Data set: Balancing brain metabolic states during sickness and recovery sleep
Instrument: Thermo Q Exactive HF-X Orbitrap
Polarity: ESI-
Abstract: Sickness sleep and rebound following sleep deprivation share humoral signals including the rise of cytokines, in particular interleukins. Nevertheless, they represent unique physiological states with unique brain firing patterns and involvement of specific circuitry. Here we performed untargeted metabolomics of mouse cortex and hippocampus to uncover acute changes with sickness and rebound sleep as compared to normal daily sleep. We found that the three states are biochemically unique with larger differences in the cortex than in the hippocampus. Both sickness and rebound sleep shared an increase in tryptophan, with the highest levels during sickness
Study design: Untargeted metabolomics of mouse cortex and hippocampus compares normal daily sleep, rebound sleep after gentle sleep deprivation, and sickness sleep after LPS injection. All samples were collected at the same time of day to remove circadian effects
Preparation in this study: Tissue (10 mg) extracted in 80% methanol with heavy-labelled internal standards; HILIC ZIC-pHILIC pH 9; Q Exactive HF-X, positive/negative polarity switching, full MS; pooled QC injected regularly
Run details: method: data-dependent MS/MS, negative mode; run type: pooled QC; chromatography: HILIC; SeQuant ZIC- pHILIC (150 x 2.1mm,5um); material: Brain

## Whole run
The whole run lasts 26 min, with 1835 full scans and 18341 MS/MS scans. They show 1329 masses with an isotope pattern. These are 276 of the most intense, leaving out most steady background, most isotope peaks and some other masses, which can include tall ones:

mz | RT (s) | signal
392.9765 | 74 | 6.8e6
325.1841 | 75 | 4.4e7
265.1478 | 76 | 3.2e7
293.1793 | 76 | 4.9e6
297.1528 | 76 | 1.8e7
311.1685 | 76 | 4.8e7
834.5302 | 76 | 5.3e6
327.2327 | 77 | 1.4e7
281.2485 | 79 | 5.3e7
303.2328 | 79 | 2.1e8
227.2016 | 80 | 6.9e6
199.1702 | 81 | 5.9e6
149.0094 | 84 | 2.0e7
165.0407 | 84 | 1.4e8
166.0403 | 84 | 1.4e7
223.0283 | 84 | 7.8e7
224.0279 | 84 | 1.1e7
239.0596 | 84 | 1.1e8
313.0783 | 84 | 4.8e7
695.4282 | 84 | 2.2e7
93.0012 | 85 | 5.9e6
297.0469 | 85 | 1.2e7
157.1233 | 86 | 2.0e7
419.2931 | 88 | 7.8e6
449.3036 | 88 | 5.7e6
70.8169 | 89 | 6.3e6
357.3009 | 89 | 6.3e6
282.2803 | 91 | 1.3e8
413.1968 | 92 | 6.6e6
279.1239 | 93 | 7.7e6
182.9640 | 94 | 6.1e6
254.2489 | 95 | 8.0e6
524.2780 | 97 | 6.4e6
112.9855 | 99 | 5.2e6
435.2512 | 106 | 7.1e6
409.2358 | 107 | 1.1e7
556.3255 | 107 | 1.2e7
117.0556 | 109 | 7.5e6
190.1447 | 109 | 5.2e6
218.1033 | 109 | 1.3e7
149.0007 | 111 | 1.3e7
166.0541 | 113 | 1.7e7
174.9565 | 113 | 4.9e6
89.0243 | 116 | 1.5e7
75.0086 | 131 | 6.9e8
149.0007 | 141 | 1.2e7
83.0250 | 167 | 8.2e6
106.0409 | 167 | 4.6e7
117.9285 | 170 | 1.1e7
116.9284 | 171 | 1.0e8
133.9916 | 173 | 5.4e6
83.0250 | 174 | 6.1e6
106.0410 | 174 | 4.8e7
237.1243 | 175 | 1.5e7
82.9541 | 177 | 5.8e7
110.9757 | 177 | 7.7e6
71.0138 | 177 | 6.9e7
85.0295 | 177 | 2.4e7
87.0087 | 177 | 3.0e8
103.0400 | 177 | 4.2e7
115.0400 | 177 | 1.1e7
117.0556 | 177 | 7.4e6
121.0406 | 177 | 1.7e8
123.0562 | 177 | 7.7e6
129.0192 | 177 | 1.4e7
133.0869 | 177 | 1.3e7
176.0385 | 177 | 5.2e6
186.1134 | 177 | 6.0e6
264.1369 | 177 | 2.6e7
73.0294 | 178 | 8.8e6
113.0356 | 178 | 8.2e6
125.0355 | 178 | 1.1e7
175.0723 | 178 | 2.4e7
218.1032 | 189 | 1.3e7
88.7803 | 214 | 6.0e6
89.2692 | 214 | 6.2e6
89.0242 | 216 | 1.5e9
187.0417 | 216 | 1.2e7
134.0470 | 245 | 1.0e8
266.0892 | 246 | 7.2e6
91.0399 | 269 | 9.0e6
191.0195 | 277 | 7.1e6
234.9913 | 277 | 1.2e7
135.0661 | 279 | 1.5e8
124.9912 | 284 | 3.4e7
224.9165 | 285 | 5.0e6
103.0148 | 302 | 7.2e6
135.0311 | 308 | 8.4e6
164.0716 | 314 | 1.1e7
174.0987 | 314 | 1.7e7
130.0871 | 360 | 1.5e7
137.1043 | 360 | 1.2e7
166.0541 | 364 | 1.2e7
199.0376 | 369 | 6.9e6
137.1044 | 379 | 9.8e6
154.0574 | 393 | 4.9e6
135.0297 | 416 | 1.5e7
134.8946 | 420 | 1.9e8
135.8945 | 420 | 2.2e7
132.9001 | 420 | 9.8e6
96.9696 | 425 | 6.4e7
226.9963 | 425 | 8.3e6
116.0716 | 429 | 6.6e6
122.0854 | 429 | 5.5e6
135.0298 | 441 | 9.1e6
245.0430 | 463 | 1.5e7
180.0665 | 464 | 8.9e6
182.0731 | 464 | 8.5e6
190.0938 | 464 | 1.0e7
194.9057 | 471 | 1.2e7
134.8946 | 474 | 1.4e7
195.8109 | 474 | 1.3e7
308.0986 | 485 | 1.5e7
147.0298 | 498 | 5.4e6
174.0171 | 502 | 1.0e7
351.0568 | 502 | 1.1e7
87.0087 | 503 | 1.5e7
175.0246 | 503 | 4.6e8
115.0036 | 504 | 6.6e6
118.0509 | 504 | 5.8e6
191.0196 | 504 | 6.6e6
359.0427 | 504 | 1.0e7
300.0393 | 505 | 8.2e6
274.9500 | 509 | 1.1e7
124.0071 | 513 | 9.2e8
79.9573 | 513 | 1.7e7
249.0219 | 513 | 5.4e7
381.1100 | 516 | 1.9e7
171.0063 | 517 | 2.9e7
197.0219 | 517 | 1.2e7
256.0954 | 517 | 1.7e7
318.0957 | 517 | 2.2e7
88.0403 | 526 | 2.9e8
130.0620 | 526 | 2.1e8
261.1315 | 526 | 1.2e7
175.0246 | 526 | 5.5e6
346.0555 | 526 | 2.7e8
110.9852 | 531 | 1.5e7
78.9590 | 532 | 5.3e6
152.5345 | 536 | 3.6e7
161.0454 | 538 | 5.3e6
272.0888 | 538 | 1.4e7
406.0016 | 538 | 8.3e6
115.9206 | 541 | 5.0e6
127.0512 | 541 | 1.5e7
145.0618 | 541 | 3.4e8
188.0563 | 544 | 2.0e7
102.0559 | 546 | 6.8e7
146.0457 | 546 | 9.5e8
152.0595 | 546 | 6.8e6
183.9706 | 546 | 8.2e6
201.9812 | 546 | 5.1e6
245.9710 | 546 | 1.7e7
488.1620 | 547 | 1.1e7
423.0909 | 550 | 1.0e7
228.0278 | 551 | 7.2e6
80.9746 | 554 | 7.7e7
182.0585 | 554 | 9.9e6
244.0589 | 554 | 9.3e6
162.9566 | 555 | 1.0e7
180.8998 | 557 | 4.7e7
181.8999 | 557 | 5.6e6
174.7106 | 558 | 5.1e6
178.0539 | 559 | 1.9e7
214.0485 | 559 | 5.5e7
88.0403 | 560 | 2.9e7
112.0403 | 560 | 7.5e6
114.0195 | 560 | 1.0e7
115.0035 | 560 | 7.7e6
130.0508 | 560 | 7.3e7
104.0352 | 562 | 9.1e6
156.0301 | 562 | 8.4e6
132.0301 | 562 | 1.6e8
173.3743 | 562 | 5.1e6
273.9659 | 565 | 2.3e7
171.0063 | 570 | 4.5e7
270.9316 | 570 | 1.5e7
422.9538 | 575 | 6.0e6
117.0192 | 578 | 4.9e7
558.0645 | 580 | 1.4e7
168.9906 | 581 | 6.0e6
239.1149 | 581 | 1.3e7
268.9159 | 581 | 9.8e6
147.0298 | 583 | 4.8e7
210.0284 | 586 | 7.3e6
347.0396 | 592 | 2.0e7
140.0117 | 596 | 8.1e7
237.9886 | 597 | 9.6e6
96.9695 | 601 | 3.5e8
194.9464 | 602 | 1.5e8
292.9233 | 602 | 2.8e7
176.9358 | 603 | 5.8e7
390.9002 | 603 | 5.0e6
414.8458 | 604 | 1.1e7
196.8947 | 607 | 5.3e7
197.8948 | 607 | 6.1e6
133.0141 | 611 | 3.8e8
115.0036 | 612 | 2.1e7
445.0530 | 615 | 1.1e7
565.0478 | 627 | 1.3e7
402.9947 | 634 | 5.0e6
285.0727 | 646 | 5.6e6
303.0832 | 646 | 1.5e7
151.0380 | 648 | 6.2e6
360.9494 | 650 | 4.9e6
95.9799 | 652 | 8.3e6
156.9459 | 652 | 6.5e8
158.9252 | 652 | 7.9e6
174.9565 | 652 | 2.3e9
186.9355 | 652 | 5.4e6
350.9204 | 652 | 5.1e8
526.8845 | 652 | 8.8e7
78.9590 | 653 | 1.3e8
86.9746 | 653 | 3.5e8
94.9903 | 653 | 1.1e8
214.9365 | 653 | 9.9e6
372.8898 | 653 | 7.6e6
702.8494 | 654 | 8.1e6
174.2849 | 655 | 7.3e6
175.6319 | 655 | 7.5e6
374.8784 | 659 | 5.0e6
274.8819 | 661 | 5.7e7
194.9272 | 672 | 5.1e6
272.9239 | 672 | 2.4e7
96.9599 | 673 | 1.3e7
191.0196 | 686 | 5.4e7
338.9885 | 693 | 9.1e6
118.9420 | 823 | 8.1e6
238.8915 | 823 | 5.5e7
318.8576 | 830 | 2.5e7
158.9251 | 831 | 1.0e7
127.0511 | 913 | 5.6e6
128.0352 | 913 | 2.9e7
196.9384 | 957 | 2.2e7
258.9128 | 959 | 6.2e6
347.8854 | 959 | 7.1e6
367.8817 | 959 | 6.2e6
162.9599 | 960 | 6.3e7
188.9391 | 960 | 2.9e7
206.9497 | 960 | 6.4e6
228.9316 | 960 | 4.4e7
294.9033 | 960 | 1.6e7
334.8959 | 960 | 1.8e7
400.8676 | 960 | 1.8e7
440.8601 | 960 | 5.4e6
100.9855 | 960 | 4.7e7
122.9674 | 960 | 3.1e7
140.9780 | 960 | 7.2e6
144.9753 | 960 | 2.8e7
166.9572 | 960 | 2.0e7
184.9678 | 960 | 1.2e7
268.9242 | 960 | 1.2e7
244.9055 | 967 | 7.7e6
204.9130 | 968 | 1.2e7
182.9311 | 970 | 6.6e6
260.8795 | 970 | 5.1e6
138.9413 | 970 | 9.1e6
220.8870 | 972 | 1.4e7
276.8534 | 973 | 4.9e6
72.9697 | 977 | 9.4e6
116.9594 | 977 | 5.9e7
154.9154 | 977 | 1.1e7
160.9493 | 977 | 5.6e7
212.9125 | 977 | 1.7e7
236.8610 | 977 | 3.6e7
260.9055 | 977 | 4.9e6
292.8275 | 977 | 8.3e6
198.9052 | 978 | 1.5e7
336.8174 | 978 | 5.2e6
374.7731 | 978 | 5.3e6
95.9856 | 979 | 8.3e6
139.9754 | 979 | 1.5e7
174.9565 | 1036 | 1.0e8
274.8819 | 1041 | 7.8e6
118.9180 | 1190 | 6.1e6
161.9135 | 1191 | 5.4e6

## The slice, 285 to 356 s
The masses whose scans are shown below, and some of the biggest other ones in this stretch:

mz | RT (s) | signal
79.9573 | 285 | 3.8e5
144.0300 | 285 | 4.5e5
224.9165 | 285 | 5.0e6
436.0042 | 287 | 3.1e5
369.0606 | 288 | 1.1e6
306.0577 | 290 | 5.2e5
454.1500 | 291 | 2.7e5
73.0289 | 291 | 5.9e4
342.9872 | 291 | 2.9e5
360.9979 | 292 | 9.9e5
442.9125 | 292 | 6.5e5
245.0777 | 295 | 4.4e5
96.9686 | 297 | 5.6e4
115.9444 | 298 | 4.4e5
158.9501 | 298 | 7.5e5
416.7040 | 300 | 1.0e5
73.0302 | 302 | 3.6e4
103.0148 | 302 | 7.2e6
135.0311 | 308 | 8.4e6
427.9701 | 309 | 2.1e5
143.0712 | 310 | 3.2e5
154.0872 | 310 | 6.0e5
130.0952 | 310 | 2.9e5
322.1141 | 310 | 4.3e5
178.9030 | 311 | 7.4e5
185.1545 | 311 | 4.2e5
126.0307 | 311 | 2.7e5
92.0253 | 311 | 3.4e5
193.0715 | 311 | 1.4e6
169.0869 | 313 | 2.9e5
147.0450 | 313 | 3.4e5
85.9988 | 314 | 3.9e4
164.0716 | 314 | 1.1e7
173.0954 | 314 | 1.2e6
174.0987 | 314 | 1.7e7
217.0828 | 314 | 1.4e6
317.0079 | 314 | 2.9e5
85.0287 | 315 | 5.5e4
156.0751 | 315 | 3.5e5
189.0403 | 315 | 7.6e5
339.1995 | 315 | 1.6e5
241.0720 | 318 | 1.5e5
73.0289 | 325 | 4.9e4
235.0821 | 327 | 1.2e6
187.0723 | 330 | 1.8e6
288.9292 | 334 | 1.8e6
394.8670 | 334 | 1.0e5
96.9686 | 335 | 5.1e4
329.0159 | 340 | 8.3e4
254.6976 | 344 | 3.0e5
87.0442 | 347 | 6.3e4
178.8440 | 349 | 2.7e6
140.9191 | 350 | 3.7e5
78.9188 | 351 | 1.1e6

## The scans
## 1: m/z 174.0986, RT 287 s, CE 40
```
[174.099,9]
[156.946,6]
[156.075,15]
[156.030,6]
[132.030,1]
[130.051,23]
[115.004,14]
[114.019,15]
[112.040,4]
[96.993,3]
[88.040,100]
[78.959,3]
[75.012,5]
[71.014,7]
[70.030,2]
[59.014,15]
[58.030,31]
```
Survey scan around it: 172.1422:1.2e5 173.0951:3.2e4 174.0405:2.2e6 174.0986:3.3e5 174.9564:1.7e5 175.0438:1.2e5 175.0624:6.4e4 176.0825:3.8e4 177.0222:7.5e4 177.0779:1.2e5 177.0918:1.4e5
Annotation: Unknown. The spectrum may be mixed.

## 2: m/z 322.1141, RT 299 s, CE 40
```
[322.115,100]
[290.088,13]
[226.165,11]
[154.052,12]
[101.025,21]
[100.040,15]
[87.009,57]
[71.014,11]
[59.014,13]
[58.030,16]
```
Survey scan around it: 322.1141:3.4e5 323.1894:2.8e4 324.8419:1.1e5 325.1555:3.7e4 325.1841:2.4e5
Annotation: C12H20NO9-; most likely C12H21NO9 as [M-H]-. No structure assigned. (p = 0.96). Class: Organooxygen compounds.
Peak assignments:
- 322.115 = C12H20NO9- precursor
- 290.088 = C11H16NO8- (CH4O lost)
- 101.025 = C4H5O3-
- 100.040 = C4H6NO2-
- 87.009 = C3H3O3-
- 71.014 = C3H3O2-
- 59.014 = C2H3O2-
- 58.030 = C2H4NO-
Chance of each structure for C12H21NO9 [M-H]-:
- 24% COC1(C(=O)O)CC(O)C(NC(C)=O)C(C(O)C(O)CO)O1
- 6% COC(=O)C1(O)CC(O)C(NC(C)=O)C(C(O)C(O)CO)O1
- 4% COC(CO)C(O)C1OC(O)(C(=O)O)CC(O)C1NC(C)=O
- 4% COC(C(O)CO)C1OC(O)(C(=O)O)CC(O)C1NC(C)=O
- 62% not listed

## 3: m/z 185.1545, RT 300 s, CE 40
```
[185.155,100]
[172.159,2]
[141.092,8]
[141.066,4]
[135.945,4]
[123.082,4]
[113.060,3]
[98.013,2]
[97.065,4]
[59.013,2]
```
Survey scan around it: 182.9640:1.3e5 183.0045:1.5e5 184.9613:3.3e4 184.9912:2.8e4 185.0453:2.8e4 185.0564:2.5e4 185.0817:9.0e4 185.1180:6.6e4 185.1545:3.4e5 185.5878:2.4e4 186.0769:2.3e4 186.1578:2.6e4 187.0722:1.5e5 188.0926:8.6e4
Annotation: C11H21O2-; most likely C11H22O2 as [M-H]-. No structure assigned. (p = 0.96).
Peak assignments:
- 185.155 = C11H21O2- precursor
- 141.092 = C8H13O2- (C3H8 lost)
- 123.082 = C8H11O-
- 113.060 = C6H9O2- (C5H12 lost)
- 97.065 = C6H9O- (C5H12O lost)
- 59.013 = C2H3O2-

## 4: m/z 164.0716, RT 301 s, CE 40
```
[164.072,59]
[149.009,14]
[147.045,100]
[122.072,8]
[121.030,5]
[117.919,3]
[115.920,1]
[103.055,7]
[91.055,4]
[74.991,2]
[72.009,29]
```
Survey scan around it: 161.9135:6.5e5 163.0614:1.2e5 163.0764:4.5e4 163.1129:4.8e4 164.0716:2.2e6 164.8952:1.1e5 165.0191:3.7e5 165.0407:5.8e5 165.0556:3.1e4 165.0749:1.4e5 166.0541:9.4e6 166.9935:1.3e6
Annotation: [M-H]- of C9H11NO2: Phenylalanine, NC(Cc1ccccc1)C(=O)O. (p = 0.96). Class: Carboxylic acids and derivatives.
Peak assignments:
- 164.072 = C9H10NO2- precursor
- 147.045 = C9H7O2- (NH3 lost)
- 121.030 = C7H5O2- (C2H5N lost)
- 103.055 = C8H7- (CH3NO2 lost)
- 72.009 = C2H2NO2- (C7H8 lost)
Chance of each structure for C9H11NO2 [M-H]-:
- 96% Phenylalanine, NC(Cc1ccccc1)C(=O)O
- 4% not listed

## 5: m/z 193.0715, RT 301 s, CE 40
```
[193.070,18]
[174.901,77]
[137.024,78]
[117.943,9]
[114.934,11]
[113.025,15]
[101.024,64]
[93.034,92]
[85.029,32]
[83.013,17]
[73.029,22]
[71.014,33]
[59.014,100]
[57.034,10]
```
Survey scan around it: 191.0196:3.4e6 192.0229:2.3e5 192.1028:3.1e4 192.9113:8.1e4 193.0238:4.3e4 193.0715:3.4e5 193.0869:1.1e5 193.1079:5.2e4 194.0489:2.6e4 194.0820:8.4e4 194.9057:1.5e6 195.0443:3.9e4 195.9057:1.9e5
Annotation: Composition C7H13O6-; not identified further. (p = 1.00). Class: Organooxygen compounds.
Peak assignments:
- 193.070 = C7H13O6- precursor
- 113.025 = C5H5O3-
- 101.024 = C4H5O3- (C3H8O3 lost)
- 93.034 = C6H5O-
- 85.029 = C4H5O2-
- 83.013 = C4H3O2-
- 73.029 = C3H5O2-
- 71.014 = C3H3O2-
- 59.014 = C2H3O2-
- 57.034 = C3H5O-

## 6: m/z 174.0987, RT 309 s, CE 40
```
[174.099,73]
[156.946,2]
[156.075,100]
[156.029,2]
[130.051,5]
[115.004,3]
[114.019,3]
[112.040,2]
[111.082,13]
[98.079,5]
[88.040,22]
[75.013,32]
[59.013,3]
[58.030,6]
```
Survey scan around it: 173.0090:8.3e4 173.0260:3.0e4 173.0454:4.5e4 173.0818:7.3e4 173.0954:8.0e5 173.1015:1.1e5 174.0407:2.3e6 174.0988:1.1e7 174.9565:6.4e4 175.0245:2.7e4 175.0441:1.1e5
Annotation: Unassigned.

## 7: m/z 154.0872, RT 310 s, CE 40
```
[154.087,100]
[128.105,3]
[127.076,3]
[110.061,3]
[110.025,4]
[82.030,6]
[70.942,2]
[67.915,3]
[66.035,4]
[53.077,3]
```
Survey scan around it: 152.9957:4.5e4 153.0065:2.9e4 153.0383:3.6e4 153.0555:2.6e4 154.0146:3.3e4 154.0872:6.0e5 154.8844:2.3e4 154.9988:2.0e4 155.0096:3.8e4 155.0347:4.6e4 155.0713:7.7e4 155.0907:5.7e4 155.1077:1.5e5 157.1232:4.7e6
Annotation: Composition C8H12NO2-; not identified further. (p = 0.96).
Peak assignments:
- 154.087 = C8H12NO2- precursor
- 127.076 = C7H11O2- (HCN lost)
- 110.061 = C6H8NO- (C2H4O lost)
- 110.025 = C5H4NO2- (C3H8 lost)
- 82.030 = C4H4NO- (C4H8O lost)
- 66.035 = C4H4N- (C4H8O2 lost)
Chance of each structure for C8H13NO2 [M-H]-:
- 11% 2-isocyano-2-methylhexanoic acid, [C-]#[N+]C(C)(CCCC)C(=O)O
- 89% not listed

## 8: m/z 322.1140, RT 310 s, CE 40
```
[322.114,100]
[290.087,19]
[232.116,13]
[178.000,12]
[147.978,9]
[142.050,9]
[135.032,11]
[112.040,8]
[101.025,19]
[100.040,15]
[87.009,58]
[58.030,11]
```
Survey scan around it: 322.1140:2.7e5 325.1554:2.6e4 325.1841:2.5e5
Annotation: Tentatively COC1(C(=O)O)CC(O)C(NC(C)=O)C(C(O)C(O)CO)O1 (C12H21NO9, [M-H]-). (p = 0.60). Class: Organooxygen compounds.
Peak assignments:
- 322.114 = C12H20NO9- precursor
- 290.087 = C11H16NO8- (CH4O lost)
- 178.000 = C4H4NO7-
- 142.050 = C6H8NO3-
- 135.032 = C7H5NO2-•
- 112.040 = C5H6NO2-
- 101.025 = C4H5O3-
- 100.040 = C4H6NO2-
- 87.009 = C3H3O3-
- 58.030 = C2H4NO-
Chance of each structure for C12H21NO9 [M-H]-:
- 60% COC1(C(=O)O)CC(O)C(NC(C)=O)C(C(O)C(O)CO)O1
- 11% COC(=O)C1(O)CC(O)C(NC(C)=O)C(C(O)C(O)CO)O1
- 3% COC(CO)C(O)C1OC(O)(C(=O)O)CC(O)C1NC(C)=O
- 26% not listed

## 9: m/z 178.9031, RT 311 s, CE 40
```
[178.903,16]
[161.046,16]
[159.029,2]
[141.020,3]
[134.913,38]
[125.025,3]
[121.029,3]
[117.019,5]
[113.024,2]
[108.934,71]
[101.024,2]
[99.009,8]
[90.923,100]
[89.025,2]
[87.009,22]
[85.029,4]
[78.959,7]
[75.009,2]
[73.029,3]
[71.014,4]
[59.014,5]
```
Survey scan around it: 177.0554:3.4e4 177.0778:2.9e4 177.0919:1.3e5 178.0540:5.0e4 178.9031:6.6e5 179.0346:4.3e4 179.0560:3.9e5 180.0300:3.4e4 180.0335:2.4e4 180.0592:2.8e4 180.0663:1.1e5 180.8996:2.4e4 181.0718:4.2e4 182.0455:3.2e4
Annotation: Reads as inorganic or metal-containing ion. (p = 0.80)

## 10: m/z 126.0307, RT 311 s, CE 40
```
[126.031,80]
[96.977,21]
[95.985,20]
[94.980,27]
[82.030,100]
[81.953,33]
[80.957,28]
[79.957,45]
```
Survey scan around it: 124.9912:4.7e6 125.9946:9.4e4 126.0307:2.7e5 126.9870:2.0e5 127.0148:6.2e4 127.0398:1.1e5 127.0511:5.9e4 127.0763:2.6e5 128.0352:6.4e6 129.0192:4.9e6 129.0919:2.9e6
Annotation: Best ion formula, uncertain: C4H4N3O2-.

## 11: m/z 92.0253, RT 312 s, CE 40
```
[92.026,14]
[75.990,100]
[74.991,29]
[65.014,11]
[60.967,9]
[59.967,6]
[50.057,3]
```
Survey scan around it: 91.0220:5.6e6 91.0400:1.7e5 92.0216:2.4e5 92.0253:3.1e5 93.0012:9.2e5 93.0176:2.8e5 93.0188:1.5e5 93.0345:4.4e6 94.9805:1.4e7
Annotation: Composition C4H2N3-; not identified further. May be an in-source fragment. Some main peaks are unassigned, so the spectrum may be mixed.

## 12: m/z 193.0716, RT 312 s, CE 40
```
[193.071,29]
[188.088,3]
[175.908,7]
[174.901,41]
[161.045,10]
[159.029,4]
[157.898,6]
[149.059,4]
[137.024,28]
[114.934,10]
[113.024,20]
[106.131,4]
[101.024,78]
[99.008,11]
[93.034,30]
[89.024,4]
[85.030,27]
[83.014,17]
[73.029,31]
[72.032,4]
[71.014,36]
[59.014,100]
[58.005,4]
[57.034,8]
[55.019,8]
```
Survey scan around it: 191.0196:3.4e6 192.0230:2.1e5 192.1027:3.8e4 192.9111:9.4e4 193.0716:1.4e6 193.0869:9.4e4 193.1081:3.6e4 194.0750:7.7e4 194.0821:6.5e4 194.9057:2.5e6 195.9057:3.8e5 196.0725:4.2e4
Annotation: Composition C7H13O6-; not identified further. (p = 1.00). Class: Organooxygen compounds.
Peak assignments:
- 193.071 = C7H13O6- precursor
- 161.045 = C6H9O5- (CH4O lost)
- 113.024 = C5H5O3-
- 101.024 = C4H5O3- (C3H8O3 lost)
- 99.008 = C4H3O3-
- 93.034 = C6H5O-
- 85.030 = C4H5O2-
- 83.014 = C4H3O2-
- 73.029 = C3H5O2-
- 71.014 = C3H3O2-
- 59.014 = C2H3O2-
- 57.034 = C3H5O-
- 55.019 = C3H3O-
Chance of each structure for C7H14O6 [M-H]-:
- 23% Methyl beta-galactoside, COC1OC(CO)C(O)C(O)C1O
- 11% Methyl alpha-glucofuranoside, COC1OC(C(O)CO)C(O)C1O
- 4% 2-(2-hydroxyethoxy)-5-(hydroxymethyl)oxolane-3,4-diol, OCCOC1OC(CO)C(O)C1O
- 3% methyl alpha-fructofuranoside, COC1(CO)OC(CO)C(O)C1O
- 59% not listed

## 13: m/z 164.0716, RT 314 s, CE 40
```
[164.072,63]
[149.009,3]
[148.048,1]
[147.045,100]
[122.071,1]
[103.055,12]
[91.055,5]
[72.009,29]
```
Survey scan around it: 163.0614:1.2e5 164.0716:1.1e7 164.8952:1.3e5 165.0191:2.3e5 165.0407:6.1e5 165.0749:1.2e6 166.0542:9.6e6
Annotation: [M-H]- of C9H11NO2: Phenylalanine, NC(Cc1ccccc1)C(=O)O. (p = 0.97). Class: Carboxylic acids and derivatives.
Peak assignments:
- 164.072 = C9H10NO2- precursor
- 147.045 = C9H7O2- (NH3 lost)
- 103.055 = C8H7- (CH3NO2 lost)
- 91.055 = C7H7- (*Cc1ccccc1)
- 72.009 = C2H2NO2- (C7H8 lost)
Chance of each structure for C9H11NO2 [M-H]-:
- 97% Phenylalanine, NC(Cc1ccccc1)C(=O)O
- 3% not listed

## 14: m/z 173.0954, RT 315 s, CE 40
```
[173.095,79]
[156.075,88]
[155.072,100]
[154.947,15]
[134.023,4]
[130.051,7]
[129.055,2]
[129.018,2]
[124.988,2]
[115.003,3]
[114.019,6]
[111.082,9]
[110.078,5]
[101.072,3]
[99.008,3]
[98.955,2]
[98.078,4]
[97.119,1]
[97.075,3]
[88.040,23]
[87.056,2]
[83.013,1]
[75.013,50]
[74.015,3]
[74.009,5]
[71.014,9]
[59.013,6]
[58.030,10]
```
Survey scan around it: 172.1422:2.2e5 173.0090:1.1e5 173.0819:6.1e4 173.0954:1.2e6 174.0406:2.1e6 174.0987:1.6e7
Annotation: Small ions: 111.082 C7H11O-.

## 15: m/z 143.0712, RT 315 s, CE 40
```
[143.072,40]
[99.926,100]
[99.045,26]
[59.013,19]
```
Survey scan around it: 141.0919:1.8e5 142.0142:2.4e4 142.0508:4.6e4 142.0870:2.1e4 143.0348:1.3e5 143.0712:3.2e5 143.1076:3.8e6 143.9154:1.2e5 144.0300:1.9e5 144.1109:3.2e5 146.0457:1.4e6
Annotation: Composition C7H11O3-; not identified further. The spectrum may be mixed.

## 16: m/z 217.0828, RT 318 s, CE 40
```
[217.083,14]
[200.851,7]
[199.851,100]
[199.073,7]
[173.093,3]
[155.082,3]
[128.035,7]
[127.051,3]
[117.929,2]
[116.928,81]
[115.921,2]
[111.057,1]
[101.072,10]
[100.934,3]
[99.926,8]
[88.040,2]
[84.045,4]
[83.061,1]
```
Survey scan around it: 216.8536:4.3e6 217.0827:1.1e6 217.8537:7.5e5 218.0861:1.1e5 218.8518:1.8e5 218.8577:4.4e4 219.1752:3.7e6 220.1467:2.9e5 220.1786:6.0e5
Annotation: C8H13N2O5-; most likely C8H14N2O5 as [M-H]-. No structure assigned. Some main peaks are unassigned, so the spectrum may be mixed. The spectrum may be mixed.

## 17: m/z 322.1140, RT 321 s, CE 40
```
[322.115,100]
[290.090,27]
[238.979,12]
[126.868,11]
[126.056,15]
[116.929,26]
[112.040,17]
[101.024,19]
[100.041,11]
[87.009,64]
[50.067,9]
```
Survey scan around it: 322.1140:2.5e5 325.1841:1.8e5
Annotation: C12H20NO9-; most likely C12H21NO9 as [M-H]-. No structure assigned. (p = 0.76). Class: Organooxygen compounds.
Peak assignments:
- 322.115 = C12H20NO9- precursor
- 126.056 = C6H8NO2-
- 112.040 = C5H6NO2-
- 101.024 = C4H5O3-
- 100.041 = C4H6NO2-
- 87.009 = C3H3O3-
Chance of each structure for C12H21NO9 [M-H]-:
- 28% COC(=O)C1(O)CC(O)C(NC(C)=O)C(C(O)C(O)CO)O1
- 22% COC1(C(=O)O)CC(O)C(NC(C)=O)C(C(O)C(O)CO)O1
- 9% COC1CC(O)(C(=O)O)OC(C(O)C(O)CO)C1NC(C)=O
- 6% COC(CC(=O)C(=O)O)C(NC(C)=O)C(O)C(O)C(O)CO
- 5% CCC(=O)NC1C(O)CC(O)(C(=O)O)OC1C(O)C(O)CO
- 30% not listed

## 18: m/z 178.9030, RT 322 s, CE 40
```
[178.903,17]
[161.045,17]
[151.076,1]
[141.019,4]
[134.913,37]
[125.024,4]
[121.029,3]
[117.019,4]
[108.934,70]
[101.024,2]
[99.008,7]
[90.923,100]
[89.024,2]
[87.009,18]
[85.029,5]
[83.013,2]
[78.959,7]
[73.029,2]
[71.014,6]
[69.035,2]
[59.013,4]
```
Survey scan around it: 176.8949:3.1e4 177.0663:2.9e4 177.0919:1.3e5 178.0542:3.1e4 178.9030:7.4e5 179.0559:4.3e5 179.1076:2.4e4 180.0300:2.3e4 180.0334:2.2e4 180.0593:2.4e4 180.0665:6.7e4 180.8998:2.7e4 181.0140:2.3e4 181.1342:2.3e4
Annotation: Reads as inorganic or metal-containing ion. (p = 0.80)

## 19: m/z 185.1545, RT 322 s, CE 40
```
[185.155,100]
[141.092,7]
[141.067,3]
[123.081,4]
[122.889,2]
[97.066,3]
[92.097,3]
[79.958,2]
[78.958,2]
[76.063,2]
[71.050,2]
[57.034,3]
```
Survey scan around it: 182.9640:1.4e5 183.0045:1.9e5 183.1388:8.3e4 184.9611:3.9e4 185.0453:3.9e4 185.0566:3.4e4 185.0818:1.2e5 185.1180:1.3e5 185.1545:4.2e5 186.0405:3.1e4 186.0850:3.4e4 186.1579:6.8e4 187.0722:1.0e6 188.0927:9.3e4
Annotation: [M-H]- of C11H22O2; a weak lead is Undecanoic acid, CCCCCCCCCCC(=O)O or something close to it. (p = 0.69).
Peak assignments:
- 185.155 = C11H21O2- precursor
- 141.092 = C8H13O2- (C3H8 lost)
- 123.081 = C8H11O-
- 97.066 = C6H9O- (C5H12O lost)
- 71.050 = C4H7O-
- 57.034 = C3H5O-

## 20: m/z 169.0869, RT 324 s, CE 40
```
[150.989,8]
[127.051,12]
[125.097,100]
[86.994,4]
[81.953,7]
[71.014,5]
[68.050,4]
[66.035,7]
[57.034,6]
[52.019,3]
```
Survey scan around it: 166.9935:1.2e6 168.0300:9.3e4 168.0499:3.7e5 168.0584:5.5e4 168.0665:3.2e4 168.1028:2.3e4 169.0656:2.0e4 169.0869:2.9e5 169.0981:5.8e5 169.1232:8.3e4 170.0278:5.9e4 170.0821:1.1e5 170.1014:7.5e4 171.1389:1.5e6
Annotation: Ranked ion formulas (unconfirmed): C9H13O3- 0.58. If right, neutral C9H14O3, [M-H]-. Under C9H13O3-: peaks explained: 125.097 C8H13O-, 71.014 C3H3O2-, 57.034 C3H5O-. Neutral losses: CO2 to 125.097. The spectrum may be mixed.

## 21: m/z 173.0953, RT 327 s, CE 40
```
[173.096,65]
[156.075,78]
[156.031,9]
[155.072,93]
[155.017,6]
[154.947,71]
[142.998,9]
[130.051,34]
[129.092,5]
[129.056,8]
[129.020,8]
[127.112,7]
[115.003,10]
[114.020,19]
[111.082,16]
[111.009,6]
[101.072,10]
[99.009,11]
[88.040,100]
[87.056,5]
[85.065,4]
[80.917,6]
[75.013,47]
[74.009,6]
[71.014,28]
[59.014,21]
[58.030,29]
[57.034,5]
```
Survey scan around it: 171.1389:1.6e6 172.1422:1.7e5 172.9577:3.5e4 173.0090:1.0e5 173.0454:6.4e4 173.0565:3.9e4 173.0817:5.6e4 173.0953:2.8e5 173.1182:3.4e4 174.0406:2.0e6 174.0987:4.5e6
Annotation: Small ions: 129.056 C6H9O3-, 111.082 C7H11O-, 57.034 C3H5O-. The spectrum may be mixed.

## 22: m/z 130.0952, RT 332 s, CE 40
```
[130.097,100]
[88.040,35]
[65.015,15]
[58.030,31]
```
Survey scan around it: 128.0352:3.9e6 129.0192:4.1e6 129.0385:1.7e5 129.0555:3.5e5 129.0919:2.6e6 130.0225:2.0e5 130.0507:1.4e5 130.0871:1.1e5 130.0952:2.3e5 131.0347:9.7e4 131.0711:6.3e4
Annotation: Best ion formula, uncertain: C7H13O2-. What was isolated is the M+1 isotope of that ion. The spectrum may be mixed.

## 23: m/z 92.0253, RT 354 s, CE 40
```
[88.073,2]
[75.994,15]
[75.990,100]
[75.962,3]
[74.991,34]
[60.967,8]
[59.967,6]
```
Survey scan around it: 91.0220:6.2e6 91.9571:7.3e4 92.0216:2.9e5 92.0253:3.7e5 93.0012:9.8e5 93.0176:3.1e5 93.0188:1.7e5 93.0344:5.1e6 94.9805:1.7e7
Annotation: Best ion formula, uncertain: C4H2N3-. May be an in-source fragment. Some main peaks are unassigned, so the spectrum may be mixed. The spectrum may be mixed.

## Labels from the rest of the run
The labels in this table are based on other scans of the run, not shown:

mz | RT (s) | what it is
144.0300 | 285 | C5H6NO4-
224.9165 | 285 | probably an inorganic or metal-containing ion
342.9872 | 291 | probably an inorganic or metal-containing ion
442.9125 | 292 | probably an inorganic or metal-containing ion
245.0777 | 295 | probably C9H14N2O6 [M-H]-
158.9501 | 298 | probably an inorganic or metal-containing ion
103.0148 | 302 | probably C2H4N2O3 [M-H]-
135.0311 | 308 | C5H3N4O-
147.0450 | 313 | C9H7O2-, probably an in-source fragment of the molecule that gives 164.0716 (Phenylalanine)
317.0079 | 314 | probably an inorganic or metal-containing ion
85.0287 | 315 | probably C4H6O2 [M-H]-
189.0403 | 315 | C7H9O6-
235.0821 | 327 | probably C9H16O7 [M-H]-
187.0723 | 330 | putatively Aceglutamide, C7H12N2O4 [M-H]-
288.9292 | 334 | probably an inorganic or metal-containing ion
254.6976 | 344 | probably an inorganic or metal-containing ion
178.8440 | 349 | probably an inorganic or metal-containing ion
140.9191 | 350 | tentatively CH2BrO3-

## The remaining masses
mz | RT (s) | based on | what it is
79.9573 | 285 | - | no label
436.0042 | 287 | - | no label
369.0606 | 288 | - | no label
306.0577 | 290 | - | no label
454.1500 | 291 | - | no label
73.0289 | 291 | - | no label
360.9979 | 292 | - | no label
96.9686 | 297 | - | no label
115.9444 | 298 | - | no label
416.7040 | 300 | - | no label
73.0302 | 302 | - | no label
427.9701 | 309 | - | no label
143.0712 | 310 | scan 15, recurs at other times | probably C7H11O3- (the spectrum may be mixed) (perhaps background, or a peak's tail)
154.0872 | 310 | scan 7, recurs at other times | C8H12NO2- (perhaps background, or a peak's tail)
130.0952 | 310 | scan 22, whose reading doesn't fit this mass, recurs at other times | no label (perhaps background, or a peak's tail)
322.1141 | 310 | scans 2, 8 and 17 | tentatively COC1(C(=O)O)CC(O)C(NC(C)=O)C(C(O)C(O)CO)O1, C12H21NO9 [M-H]-
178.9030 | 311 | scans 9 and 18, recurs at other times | probably an inorganic or metal-containing ion (perhaps background, or a peak's tail)
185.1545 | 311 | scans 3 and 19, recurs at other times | tentatively Undecanoic acid or an isomer, C11H22O2 [M-H]- (perhaps background, or a peak's tail)
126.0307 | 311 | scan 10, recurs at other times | tentatively C4H4N3O2- (perhaps background, or a peak's tail)
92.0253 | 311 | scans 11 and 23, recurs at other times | probably C4H2N3- (the spectrum may be mixed) (perhaps background, or a peak's tail)
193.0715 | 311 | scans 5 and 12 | C7H13O6-
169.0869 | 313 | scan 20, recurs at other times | no label (perhaps background, or a peak's tail)
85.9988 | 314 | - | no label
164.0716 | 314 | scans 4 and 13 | Phenylalanine, C9H11NO2 [M-H]-
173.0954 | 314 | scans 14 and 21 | no label
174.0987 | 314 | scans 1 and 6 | no label
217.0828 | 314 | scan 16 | probably C8H14N2O5 [M-H]- (the spectrum may be mixed)
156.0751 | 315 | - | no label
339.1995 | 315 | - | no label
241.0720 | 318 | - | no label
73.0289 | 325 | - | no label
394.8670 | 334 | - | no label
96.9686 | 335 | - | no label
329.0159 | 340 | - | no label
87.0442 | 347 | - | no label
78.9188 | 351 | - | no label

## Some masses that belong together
- At 314 s, 2 masses probably come from one molecule, Phenylalanine (C9H11NO2): 164.0716 [M-H]- and 147.0450 fragment.